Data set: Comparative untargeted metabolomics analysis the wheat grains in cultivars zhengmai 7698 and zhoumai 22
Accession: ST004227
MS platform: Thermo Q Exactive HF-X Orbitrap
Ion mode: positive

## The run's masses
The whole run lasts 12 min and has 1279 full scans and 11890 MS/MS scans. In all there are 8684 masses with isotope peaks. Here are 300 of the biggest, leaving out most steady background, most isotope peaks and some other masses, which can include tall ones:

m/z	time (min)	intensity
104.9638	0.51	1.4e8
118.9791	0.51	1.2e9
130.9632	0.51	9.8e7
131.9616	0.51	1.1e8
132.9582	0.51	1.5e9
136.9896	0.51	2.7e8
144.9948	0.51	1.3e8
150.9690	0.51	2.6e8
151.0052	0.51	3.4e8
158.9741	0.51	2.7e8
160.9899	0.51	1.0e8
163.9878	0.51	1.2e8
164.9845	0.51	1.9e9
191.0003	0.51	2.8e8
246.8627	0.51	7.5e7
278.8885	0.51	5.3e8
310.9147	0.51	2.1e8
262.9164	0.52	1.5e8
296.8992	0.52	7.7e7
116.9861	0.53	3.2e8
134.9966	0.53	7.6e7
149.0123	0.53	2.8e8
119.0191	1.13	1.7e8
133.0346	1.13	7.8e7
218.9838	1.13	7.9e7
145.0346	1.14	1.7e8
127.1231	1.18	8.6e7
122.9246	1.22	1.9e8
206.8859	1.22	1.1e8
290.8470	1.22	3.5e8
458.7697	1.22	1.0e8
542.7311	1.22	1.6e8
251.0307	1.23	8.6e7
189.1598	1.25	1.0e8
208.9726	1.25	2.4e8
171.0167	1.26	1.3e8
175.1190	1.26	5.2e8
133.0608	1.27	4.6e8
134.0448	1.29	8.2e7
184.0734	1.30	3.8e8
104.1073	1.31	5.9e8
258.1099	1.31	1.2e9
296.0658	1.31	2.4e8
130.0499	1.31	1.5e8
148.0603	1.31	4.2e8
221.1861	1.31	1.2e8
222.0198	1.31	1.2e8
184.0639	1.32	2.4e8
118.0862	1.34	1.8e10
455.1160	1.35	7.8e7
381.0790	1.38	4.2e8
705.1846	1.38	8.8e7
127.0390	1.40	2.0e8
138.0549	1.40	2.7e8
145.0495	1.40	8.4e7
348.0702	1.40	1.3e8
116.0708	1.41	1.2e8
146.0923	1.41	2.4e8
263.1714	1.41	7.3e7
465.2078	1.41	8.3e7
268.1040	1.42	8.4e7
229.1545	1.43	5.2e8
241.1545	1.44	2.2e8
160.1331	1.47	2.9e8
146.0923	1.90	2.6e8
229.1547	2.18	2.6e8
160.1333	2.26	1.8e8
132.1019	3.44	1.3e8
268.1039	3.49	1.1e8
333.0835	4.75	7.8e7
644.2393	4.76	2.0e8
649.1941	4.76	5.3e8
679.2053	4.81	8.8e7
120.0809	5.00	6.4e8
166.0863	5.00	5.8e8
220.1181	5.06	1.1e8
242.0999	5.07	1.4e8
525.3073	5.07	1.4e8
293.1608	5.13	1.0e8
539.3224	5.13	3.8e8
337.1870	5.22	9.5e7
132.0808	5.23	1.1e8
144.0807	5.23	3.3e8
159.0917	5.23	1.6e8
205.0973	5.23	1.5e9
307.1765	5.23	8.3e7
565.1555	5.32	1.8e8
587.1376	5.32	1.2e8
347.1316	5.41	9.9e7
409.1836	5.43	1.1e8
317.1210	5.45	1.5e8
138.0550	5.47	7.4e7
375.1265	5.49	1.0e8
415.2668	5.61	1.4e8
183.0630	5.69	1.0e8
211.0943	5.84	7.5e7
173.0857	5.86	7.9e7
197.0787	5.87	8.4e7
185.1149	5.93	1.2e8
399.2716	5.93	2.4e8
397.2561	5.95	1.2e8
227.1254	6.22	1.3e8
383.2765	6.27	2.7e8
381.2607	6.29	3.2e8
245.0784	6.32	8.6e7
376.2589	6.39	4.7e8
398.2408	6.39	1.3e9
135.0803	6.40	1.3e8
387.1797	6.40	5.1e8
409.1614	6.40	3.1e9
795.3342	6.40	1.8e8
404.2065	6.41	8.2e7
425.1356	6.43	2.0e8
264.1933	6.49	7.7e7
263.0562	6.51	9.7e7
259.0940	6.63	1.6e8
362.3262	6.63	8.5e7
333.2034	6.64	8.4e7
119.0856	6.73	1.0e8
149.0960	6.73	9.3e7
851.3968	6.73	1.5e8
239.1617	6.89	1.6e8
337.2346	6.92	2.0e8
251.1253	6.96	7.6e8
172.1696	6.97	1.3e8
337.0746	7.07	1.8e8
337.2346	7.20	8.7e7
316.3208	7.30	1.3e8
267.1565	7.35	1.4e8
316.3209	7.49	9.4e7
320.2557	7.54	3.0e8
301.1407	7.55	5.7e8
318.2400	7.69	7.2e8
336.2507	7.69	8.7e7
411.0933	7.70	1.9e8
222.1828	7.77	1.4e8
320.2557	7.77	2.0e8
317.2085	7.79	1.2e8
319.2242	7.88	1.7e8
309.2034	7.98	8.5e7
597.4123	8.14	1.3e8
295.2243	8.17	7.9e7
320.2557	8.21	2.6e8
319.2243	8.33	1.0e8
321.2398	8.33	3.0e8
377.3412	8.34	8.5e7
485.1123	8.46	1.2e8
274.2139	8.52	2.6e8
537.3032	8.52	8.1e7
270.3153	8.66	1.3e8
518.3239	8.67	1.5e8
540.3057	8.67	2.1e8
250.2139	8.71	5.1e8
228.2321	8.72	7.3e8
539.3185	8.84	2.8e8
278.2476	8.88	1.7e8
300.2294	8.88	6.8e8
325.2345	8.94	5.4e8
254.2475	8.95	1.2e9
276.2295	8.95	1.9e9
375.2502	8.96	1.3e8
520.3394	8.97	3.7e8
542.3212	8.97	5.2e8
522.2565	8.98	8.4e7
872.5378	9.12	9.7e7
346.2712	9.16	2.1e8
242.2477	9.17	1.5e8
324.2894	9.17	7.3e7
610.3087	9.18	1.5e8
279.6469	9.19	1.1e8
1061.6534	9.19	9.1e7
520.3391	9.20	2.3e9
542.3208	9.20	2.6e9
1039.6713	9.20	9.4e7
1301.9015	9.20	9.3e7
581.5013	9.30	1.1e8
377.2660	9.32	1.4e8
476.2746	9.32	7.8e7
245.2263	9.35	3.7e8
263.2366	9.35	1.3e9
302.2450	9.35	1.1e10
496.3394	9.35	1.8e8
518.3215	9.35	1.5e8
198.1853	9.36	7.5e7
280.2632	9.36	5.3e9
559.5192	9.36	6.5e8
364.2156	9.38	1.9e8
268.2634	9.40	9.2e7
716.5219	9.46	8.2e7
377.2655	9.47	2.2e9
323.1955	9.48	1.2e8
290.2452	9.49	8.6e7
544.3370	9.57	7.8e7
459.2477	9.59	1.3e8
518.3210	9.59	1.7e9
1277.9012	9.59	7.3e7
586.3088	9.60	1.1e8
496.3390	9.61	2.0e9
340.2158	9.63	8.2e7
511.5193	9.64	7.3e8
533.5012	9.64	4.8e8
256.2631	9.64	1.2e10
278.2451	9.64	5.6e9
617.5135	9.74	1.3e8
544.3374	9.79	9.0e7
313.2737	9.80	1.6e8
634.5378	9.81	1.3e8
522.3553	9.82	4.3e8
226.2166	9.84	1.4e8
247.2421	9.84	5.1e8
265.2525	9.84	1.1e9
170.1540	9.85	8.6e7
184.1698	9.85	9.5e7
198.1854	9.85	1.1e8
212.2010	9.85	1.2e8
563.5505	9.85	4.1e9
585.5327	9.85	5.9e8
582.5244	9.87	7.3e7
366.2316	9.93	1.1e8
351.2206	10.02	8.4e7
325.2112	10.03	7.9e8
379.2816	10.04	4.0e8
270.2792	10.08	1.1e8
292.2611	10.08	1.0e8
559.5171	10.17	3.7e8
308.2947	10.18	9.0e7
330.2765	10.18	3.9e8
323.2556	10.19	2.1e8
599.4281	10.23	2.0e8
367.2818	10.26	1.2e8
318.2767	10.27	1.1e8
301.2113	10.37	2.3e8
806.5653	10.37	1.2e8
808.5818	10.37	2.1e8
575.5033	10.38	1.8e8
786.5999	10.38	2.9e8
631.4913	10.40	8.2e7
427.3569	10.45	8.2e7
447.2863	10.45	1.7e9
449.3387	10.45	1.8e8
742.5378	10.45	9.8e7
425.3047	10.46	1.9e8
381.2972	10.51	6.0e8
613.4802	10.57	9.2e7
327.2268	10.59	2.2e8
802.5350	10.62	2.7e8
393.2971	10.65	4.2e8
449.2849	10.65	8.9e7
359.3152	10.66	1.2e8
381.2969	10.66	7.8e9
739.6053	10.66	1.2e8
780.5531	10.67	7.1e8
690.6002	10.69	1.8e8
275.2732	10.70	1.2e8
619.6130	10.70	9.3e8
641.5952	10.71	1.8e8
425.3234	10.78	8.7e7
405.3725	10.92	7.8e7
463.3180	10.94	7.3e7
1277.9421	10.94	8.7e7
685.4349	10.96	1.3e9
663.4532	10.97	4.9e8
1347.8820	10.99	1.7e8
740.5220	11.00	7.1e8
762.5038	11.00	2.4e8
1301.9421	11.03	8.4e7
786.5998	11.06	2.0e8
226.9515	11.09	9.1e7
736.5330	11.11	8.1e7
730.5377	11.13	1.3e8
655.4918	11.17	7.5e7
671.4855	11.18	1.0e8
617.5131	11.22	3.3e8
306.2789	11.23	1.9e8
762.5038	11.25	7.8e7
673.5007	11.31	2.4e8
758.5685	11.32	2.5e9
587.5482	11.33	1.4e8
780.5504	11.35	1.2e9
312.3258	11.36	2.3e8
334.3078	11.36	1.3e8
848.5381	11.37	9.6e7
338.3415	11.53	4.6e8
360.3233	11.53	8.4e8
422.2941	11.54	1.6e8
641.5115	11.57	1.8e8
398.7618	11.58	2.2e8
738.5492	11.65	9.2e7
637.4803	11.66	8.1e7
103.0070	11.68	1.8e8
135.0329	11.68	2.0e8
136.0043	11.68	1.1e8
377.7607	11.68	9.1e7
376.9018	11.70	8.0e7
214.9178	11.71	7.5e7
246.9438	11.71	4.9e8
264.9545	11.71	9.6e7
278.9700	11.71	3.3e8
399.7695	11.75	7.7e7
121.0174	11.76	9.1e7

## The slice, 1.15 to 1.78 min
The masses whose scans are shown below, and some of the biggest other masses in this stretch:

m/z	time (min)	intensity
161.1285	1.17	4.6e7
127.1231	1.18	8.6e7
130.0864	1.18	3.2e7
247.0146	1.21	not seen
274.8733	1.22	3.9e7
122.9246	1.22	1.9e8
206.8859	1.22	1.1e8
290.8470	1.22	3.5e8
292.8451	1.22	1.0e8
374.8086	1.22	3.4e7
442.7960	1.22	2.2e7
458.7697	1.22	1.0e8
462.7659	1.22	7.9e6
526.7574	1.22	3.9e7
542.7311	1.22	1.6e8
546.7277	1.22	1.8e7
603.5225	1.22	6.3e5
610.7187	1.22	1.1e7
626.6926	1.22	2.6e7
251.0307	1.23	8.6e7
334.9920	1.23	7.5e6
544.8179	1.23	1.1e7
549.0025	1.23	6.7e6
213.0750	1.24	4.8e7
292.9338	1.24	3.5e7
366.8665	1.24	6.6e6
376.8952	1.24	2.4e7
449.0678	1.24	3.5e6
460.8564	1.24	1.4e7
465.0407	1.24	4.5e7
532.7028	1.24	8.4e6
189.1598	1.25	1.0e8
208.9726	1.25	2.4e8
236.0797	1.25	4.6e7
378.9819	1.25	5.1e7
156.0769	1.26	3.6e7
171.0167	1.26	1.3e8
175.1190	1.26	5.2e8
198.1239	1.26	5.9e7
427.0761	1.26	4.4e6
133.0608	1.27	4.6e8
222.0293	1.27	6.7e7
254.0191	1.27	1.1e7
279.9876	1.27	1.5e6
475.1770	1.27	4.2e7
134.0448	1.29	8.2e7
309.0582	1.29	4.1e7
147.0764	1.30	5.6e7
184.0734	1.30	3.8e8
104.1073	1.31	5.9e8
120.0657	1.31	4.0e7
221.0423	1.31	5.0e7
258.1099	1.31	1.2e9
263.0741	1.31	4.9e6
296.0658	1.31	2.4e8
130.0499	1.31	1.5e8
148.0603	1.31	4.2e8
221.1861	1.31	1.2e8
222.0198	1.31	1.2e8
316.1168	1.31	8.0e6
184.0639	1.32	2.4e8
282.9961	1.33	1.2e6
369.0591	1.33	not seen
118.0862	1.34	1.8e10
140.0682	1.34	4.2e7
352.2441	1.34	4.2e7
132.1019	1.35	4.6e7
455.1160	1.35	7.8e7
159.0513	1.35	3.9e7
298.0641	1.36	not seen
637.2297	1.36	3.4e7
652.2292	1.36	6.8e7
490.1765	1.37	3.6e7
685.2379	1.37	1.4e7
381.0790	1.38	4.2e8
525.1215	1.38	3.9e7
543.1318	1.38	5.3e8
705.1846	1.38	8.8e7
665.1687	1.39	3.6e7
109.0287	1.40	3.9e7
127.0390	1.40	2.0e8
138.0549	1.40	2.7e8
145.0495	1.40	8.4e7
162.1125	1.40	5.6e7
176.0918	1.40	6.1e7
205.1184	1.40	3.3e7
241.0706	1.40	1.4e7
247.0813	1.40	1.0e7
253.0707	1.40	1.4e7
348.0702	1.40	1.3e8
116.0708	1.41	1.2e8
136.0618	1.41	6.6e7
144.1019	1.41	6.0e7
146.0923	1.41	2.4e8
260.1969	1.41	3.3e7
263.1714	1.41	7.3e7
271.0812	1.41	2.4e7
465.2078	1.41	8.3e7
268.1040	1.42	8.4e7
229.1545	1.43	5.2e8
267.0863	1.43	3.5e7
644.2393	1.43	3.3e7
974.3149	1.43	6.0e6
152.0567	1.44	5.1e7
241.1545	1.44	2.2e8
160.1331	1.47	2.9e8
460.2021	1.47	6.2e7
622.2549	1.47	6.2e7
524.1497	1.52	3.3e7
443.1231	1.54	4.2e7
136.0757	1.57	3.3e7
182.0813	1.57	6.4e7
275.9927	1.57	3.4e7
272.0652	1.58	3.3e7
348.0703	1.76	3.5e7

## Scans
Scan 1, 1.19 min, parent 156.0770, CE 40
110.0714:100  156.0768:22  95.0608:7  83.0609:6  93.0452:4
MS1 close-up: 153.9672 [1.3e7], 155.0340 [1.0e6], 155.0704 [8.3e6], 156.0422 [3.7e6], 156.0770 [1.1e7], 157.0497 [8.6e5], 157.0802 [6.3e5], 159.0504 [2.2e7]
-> C6H9N3O2, seen as [M+H]+. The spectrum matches histidine, C(=O)(O)C(N)Cc1cnc[nH]1 (MSI level 2).
Assigned peaks:
  83.0609 C4H7N2+ from *Cc1cnc[nH]1
  93.0452 C5H5N2+ (CH5NO2 lost)
  95.0608 C5H7N2+ (CH3NO2 lost)
  110.0714 C5H8N3+ histidine immonium
  156.0768 precursor

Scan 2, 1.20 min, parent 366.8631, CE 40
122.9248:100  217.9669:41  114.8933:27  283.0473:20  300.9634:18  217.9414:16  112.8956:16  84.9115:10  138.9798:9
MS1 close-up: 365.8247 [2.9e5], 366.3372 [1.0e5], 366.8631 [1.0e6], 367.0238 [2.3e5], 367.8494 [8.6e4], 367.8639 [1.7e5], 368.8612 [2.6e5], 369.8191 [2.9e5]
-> Likely inorganic or metal-containing ion.

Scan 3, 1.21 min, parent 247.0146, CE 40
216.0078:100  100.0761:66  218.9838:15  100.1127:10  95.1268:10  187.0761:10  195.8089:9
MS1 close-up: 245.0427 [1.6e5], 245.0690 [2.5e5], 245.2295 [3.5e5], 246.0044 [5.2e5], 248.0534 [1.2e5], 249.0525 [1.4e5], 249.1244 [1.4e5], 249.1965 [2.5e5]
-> Likely inorganic or metal-containing ion. This scan alone may not settle the call.

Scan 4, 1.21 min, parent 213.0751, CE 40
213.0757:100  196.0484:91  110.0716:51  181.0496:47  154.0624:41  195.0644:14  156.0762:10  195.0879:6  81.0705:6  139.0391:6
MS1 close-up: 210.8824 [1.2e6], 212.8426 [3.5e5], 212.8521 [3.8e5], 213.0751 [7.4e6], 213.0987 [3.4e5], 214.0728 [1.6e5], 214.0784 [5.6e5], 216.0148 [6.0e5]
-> Composition C6H14KN4O2+; not identified further. Another ion of the same compound would help confirm this.
Assigned peaks:
  110.0716 C5H8N3+
  156.0762 C6H10N3O2+
  181.0496 C5H10KN4O+ (CH4O lost)
  195.0644 C6H12KN4O+ (H2O lost)
  196.0484 C6H11KN3O2+ (NH3 lost)
  213.0757 precursor

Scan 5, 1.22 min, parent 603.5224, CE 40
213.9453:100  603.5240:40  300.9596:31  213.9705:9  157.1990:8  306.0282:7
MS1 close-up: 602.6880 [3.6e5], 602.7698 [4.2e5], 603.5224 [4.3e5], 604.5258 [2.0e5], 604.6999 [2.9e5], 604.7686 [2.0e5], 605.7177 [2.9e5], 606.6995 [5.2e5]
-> Likely inorganic or metal-containing ion.

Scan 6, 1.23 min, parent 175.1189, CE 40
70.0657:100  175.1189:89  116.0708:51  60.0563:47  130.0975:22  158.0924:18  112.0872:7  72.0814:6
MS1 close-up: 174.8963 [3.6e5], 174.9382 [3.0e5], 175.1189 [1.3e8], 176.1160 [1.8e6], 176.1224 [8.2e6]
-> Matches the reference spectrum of Arginine. Formula C6H14N4O2, ion [M+H]+, structure N(CCCC(N)C(=O)O)C(=N)N.
Assigned peaks:
  70.0657 C4H8N+
  72.0814 C4H10N+
  112.0872 C5H10N3+ (CH5NO2 lost)
  116.0708 C5H10NO2+ from *CCCC(N)C(=O)O
  130.0975 C5H12N3O+ (CH3NO lost)
  158.0924 C6H12N3O2+ (NH3 lost)
  175.1189 precursor

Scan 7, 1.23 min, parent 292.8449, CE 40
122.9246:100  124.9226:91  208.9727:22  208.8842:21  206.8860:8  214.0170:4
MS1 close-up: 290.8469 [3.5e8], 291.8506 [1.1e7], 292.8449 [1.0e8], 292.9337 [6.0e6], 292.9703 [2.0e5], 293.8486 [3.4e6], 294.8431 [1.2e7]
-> Likely inorganic or metal-containing ion.

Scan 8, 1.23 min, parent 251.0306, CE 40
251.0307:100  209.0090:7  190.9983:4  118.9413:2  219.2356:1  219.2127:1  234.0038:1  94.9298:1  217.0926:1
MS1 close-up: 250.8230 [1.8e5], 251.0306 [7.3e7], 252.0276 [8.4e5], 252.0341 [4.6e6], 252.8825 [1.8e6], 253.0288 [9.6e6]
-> Formula candidates: C11H11N2OS2+, score 0.77; C10H7N2O6+, score 0.16. If right, neutral C11H10N2OS2, [M+H]+. Assuming C11H11N2OS2+: assigned ions: 234.0038 C11H8NOS2+, 209.0090 C10H9OS2+, 190.9983 C10H7S2+. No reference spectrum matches.

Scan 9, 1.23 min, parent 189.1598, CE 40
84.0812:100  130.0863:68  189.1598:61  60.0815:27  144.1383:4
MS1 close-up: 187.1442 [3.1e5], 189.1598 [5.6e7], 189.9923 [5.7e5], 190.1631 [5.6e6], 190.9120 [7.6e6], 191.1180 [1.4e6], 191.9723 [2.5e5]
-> Composition C9H21N2O2+; not identified further. Class: Carboxylic acids and derivatives.
Assigned peaks:
  60.0815 C3H10N+
  84.0812 C5H10N+
  130.0863 C6H12NO2+ (C3H9N lost)
  144.1383 C8H18NO+ (CH3NO lost)
  189.1598 precursor

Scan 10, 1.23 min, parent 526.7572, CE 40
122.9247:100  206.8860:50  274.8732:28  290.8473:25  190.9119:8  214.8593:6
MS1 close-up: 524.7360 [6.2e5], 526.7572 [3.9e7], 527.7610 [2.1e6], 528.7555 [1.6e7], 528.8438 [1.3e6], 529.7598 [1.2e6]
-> Likely inorganic or metal-containing ion.

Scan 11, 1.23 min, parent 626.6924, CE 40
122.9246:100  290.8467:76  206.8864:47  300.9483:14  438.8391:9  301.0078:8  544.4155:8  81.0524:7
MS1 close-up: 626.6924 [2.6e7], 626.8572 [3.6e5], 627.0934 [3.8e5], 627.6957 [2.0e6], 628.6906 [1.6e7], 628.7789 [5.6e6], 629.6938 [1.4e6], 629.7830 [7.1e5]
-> Likely inorganic or metal-containing ion. This scan alone may not settle the call.

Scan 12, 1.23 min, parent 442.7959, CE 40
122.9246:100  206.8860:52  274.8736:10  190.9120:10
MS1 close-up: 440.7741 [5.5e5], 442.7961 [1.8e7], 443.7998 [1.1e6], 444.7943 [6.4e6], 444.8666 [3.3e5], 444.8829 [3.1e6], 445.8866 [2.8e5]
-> Likely inorganic or metal-containing ion.

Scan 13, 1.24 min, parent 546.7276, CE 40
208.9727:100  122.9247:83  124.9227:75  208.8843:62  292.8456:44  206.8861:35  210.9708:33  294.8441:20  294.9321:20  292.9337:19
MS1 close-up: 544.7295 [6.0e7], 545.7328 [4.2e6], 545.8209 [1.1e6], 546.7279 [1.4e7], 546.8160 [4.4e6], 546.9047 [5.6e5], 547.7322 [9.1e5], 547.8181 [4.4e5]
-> Likely inorganic or metal-containing ion.

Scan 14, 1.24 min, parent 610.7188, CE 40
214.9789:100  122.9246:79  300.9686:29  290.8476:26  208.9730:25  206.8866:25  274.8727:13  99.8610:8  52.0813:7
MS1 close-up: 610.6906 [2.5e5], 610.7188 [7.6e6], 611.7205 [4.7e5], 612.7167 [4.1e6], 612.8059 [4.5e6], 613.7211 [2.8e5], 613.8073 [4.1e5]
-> Likely inorganic or metal-containing ion.

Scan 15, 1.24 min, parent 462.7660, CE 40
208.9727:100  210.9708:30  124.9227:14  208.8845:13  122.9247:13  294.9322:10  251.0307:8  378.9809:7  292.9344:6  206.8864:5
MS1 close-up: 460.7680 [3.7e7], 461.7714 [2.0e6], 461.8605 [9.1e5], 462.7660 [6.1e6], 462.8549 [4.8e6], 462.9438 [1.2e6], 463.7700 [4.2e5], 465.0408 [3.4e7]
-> Likely inorganic or metal-containing ion. The spectrum may be mixed.

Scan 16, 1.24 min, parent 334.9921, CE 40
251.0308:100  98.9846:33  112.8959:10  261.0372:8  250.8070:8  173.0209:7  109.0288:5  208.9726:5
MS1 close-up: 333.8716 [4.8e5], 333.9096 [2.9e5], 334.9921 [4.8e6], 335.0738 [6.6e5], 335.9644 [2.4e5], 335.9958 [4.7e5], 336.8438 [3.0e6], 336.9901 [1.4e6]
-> Formula candidates: C11H12ClN2O4S2+, score 0.36. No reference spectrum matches.

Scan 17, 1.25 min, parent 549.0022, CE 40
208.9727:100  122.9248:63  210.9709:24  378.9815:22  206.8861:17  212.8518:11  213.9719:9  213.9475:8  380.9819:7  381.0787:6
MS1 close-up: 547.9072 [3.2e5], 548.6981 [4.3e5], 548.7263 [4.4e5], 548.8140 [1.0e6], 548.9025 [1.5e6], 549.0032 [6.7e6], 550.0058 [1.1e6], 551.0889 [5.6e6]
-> Likely inorganic or metal-containing ion.

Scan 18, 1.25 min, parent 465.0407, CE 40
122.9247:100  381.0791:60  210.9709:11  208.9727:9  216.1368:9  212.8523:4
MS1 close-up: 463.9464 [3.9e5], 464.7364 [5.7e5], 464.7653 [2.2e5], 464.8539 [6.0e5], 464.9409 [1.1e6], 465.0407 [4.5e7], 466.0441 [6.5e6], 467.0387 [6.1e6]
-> Likely inorganic or metal-containing ion.

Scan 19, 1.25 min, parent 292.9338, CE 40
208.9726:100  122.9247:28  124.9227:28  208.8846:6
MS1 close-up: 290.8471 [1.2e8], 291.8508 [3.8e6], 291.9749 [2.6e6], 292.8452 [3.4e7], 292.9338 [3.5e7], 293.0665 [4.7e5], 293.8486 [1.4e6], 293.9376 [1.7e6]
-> Likely inorganic or metal-containing ion. The spectrum may be mixed.

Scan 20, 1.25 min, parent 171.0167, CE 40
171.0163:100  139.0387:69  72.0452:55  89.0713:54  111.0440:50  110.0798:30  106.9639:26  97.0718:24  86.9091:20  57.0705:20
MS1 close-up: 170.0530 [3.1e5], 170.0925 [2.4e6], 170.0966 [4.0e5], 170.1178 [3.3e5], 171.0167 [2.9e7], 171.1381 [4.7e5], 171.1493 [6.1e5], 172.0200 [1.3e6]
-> Ion formula probably C4H8KN2O3+. Another ion of the same compound would help confirm this.

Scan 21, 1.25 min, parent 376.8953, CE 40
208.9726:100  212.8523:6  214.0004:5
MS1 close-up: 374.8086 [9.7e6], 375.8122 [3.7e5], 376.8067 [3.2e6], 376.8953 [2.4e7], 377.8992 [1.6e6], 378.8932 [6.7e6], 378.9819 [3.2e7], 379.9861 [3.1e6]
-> Likely inorganic or metal-containing ion.

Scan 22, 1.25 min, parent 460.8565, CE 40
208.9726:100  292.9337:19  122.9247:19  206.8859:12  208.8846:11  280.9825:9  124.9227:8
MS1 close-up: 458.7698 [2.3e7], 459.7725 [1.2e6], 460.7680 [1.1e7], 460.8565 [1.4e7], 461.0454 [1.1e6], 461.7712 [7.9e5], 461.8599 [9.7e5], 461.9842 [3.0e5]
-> Likely inorganic or metal-containing ion.

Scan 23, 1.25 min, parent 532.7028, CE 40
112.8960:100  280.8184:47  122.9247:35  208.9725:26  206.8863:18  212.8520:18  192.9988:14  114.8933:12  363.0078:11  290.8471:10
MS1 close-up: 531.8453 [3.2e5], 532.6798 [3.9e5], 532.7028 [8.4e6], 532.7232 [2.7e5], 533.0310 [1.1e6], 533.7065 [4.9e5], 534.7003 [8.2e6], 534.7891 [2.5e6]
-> Likely inorganic or metal-containing ion.

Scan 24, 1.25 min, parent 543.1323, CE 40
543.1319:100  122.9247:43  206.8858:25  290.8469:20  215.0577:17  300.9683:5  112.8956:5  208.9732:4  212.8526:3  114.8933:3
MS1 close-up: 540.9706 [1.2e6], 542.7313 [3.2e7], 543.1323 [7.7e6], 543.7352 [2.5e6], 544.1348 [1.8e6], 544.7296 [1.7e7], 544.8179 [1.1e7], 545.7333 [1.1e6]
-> Ion formula probably C21H28NaO15+. This scan alone may not settle the call. Much of the strong signal is not assigned to this ion. The spectrum may be mixed.

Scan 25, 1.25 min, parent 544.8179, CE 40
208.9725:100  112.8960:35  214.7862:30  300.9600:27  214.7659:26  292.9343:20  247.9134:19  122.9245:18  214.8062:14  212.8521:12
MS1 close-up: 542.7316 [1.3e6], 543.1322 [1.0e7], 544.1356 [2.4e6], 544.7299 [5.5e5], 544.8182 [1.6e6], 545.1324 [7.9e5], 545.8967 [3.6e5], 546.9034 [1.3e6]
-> Likely inorganic or metal-containing ion. The spectrum may be mixed.

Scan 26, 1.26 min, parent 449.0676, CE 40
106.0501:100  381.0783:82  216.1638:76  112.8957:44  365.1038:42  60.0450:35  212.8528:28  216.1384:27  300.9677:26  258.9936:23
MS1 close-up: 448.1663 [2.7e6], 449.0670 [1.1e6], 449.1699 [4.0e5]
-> By mass alone: 106.0501 C3H8NO3+, 60.0450 C2H6NO+. Formula: undetermined. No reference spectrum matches.

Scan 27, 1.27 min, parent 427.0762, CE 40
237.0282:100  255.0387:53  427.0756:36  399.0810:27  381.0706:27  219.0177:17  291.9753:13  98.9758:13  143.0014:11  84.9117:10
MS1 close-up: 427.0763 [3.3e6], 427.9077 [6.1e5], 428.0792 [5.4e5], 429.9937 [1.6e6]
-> Mass differences fit CO to 399.0810, CH2O2 to 381.0706. Formula: undetermined. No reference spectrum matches.

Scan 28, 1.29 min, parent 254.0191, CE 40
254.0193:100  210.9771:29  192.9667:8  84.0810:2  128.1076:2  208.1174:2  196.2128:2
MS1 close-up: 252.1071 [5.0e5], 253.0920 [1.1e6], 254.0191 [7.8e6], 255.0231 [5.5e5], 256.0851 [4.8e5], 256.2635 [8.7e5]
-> Likely inorganic or metal-containing ion.

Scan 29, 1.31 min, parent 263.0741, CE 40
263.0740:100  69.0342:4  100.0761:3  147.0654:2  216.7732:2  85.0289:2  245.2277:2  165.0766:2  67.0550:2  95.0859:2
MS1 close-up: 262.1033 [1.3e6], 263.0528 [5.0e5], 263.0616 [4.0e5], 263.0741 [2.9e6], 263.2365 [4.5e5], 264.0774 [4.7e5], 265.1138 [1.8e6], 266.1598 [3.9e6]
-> By mass alone: 100.0761 C5H10NO+, 95.0859 C7H11+, 85.0289 C4H5O2+, 69.0342 C4H5O+, 67.0550 C5H7+. Formula: undetermined. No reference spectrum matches.

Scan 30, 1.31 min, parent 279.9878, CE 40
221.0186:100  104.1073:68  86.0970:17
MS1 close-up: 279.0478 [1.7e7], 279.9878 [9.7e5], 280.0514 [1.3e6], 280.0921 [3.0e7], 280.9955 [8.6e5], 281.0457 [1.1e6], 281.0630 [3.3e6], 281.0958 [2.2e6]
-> Formula: undetermined. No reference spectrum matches. The spectrum may be mixed.

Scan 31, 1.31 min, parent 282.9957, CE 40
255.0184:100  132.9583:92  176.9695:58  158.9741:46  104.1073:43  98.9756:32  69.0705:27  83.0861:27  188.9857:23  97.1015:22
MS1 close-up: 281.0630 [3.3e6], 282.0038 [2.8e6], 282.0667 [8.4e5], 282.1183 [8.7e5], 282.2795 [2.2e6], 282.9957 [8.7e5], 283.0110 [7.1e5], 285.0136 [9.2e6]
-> By mass alone: 69.0705 C5H9+. Formula: undetermined. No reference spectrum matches. The spectrum may be mixed.

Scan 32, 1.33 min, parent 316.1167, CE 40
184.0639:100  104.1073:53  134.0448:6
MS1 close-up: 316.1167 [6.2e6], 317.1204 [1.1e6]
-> By mass alone: 104.1073 C5H14NO+. Often a marker: 104.1073 (choline); isomers are possible. Formula: undetermined. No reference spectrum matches.

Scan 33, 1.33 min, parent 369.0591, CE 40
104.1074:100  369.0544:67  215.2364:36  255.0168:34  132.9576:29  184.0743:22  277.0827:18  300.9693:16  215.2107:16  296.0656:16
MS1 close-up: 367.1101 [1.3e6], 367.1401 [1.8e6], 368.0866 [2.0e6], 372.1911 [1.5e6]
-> By mass alone: 104.1074 C5H14NO+. Often a marker: 104.1074 (choline); isomers are possible. Formula: undetermined. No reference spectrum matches.

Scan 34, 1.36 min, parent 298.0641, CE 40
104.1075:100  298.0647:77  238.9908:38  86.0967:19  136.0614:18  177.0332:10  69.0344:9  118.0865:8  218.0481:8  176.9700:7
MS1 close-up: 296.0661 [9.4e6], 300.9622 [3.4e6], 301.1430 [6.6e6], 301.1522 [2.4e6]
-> Mass differences fit C3H9N to 238.9908. By mass alone: 118.0865 C5H12NO2+, 86.0967 C5H12N+, 69.0344 C4H5O+. Often a marker: 86.0967 (leucine or isoleucine immonium); isomers are possible. Formula: undetermined. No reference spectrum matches.

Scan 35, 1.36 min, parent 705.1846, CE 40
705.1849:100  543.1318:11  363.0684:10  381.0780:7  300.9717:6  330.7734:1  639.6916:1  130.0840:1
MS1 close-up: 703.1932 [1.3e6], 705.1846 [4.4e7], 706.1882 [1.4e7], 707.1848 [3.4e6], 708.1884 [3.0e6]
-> Ion C27H38NaO20+, likely [M+Na]+ of C27H38O20; structure open. This scan alone may not settle the call.
Assigned peaks:
  363.0684 C15H16NaO9+
  381.0780 C24H13O5+
  543.1318 C21H28NaO15+
  705.1849 precursor

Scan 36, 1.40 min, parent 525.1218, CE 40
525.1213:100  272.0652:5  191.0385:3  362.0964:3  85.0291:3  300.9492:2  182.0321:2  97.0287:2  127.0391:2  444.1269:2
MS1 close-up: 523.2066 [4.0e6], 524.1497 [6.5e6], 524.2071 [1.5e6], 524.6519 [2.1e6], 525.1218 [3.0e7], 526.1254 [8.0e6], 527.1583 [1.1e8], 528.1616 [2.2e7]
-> Composition C21H26NaO14+; not identified further. Another ion of the same compound would help confirm this.

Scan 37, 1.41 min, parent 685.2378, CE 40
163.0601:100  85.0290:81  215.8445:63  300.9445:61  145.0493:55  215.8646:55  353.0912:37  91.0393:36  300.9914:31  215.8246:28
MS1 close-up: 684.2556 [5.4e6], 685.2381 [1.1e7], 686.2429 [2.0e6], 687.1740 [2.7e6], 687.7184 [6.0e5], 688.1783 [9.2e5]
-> Ion formula probably C24H45O22+. This scan alone may not settle the call.

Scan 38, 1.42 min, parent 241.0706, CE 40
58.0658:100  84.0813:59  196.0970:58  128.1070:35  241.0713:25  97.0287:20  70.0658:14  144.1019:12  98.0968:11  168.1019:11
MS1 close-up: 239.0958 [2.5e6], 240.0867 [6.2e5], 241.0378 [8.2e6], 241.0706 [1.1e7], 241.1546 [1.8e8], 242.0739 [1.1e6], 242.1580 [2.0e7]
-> By mass alone: 97.0287 C5H5O2+, 70.0658 C4H8N+, 58.0658 C3H8N+. Formula: undetermined. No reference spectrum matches. The spectrum may be mixed.

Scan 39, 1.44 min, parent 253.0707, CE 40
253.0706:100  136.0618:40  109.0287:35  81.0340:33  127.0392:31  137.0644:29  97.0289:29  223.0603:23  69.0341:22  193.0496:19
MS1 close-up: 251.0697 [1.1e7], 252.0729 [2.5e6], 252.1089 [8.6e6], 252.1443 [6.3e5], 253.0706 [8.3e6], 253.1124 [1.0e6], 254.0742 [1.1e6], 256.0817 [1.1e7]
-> Composition C12H13O6+; not identified further.
Assigned peaks:
  69.0341 C4H5O+
  81.0340 C5H5O+
  97.0289 C5H5O2+
  109.0287 C6H5O2+
  127.0392 C6H7O3+
  193.0496 C10H9O4+ (C2H4O2 lost)
  223.0603 C11H11O5+ (CH2O lost)
  253.0706 precursor

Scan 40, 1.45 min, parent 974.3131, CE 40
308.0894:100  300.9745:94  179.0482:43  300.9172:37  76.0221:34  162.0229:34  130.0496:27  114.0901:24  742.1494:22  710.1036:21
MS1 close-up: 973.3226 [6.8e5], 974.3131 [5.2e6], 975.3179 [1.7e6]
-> By mass alone: 130.0496 C5H8NO3+. Formula: undetermined. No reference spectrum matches.

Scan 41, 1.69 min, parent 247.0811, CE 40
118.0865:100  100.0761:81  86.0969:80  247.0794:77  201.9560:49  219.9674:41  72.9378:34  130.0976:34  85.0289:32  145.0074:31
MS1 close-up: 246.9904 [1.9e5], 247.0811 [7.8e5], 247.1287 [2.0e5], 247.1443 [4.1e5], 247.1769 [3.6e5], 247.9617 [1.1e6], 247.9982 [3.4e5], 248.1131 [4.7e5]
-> Mass differences fit C6H10O5 to 85.0289. By mass alone: 100.0761 C5H10NO+, 85.0289 C4H5O2+. Formula: undetermined. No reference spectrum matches. The spectrum may be mixed.

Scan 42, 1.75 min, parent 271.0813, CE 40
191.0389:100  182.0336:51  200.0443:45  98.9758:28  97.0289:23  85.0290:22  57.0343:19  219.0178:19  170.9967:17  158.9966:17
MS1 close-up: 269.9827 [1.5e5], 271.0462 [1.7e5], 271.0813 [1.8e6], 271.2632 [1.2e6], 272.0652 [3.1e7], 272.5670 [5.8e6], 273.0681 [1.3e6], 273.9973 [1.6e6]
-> Ion formula probably C12H15O7+. Another ion of the same compound would help confirm this. Much of the strong signal is not assigned to this ion.

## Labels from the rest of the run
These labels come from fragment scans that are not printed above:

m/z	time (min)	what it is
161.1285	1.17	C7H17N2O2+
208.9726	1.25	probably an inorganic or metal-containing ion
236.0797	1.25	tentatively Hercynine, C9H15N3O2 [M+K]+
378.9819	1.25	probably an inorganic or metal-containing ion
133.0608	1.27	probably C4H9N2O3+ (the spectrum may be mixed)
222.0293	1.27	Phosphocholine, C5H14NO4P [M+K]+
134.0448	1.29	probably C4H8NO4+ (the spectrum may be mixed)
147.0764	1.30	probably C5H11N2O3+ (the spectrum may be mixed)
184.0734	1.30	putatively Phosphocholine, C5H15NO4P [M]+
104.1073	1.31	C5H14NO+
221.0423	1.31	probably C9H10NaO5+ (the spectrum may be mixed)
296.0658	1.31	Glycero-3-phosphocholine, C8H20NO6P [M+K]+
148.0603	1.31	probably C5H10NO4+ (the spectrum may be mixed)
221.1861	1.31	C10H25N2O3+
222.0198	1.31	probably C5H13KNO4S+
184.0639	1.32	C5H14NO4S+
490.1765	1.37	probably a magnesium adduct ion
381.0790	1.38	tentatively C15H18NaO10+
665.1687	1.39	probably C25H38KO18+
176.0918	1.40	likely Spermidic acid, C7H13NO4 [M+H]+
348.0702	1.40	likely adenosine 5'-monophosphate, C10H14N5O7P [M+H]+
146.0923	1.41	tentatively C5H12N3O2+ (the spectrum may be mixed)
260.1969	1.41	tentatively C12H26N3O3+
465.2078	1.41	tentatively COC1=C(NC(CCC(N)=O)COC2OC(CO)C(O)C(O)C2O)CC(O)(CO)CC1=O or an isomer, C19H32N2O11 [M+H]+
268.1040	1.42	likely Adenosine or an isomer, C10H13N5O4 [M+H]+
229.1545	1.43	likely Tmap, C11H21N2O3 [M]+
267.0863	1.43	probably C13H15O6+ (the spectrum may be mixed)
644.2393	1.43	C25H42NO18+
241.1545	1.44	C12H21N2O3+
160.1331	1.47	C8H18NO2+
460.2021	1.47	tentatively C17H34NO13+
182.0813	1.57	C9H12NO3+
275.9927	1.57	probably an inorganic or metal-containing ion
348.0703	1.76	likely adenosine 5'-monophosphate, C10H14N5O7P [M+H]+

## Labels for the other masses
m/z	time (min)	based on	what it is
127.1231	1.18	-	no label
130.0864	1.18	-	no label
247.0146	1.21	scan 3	probably an inorganic or metal-containing ion (not in the survey scan, so doubtful)
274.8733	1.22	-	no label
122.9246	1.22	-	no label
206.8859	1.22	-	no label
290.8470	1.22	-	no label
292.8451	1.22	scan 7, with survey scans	probably an isotope peak of 290.8470
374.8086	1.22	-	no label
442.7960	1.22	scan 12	probably an inorganic or metal-containing ion
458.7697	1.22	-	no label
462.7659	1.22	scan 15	probably an inorganic or metal-containing ion
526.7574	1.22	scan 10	probably an inorganic or metal-containing ion
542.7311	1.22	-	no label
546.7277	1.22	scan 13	probably an inorganic or metal-containing ion
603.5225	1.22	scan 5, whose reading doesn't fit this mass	no label
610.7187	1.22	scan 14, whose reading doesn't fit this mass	no label
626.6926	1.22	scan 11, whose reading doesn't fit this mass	no label
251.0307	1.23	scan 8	no label
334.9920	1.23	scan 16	no label
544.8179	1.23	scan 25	probably an inorganic or metal-containing ion
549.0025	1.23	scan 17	probably an inorganic or metal-containing ion
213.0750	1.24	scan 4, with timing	probably [M+K]+ of the molecule that gives 175.1190 (putatively Arginine)
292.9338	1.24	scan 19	probably an inorganic or metal-containing ion
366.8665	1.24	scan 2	probably an inorganic or metal-containing ion
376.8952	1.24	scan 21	probably an inorganic or metal-containing ion
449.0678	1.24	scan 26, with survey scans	probably an isotope peak of 448.7412
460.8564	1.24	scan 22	probably an inorganic or metal-containing ion
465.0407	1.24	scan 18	probably an inorganic or metal-containing ion
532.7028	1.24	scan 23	probably an inorganic or metal-containing ion
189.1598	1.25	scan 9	C9H21N2O2+
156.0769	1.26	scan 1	putatively histidine, C6H9N3O2 [M+H]+
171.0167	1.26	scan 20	tentatively C4H8KN2O3+
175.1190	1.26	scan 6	putatively Arginine, C6H14N4O2 [M+H]+
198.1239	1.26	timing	probably [M+H]+ of the molecule that gives 236.0797 (tentatively Hercynine)
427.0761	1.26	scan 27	no label
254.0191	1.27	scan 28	probably an inorganic or metal-containing ion
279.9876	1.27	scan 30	no label
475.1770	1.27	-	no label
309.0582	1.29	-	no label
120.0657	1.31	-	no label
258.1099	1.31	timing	probably [M+H]+ of the molecule that gives 296.0658 (Glycero-3-phosphocholine)
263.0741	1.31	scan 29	no label
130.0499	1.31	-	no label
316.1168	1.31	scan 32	no label
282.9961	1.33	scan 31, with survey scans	probably an isotope peak of 280.9955
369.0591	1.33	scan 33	no label
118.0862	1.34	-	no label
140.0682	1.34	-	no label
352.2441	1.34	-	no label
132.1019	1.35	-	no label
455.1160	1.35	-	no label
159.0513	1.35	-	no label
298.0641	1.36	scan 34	no label
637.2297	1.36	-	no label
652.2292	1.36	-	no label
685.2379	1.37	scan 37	tentatively C24H45O22+
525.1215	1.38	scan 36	probably C21H26NaO14+
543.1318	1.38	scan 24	tentatively C21H28NaO15+ (the spectrum may be mixed)
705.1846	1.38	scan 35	probably C27H38O20 [M+Na]+
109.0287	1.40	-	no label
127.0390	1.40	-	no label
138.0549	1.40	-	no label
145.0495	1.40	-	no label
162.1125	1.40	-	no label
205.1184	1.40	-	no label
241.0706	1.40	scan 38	no label
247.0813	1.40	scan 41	no label
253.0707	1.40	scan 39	C12H13O6+
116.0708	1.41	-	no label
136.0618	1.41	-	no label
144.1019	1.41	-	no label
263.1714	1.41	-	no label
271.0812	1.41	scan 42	tentatively C12H15O7+ (the spectrum may be mixed)
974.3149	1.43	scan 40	no label
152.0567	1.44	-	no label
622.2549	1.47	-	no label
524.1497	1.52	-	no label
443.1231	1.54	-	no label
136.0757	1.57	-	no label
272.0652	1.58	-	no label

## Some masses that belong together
- At 1.25 min, 2 masses probably come from one molecule, tentatively Hercynine (C9H15N3O2): 236.0797 [M+K]+ and 198.1239 [M+H]+.
- At 1.26 min, 2 masses probably come from one molecule, putatively Arginine (C6H14N4O2): 175.1190 [M+H]+ and 213.0750 [M+K]+.
- At 1.31 min, 2 masses probably come from one molecule, Glycero-3-phosphocholine (C8H20NO6P): 296.0658 [M+K]+ and 258.1099 [M+H]+.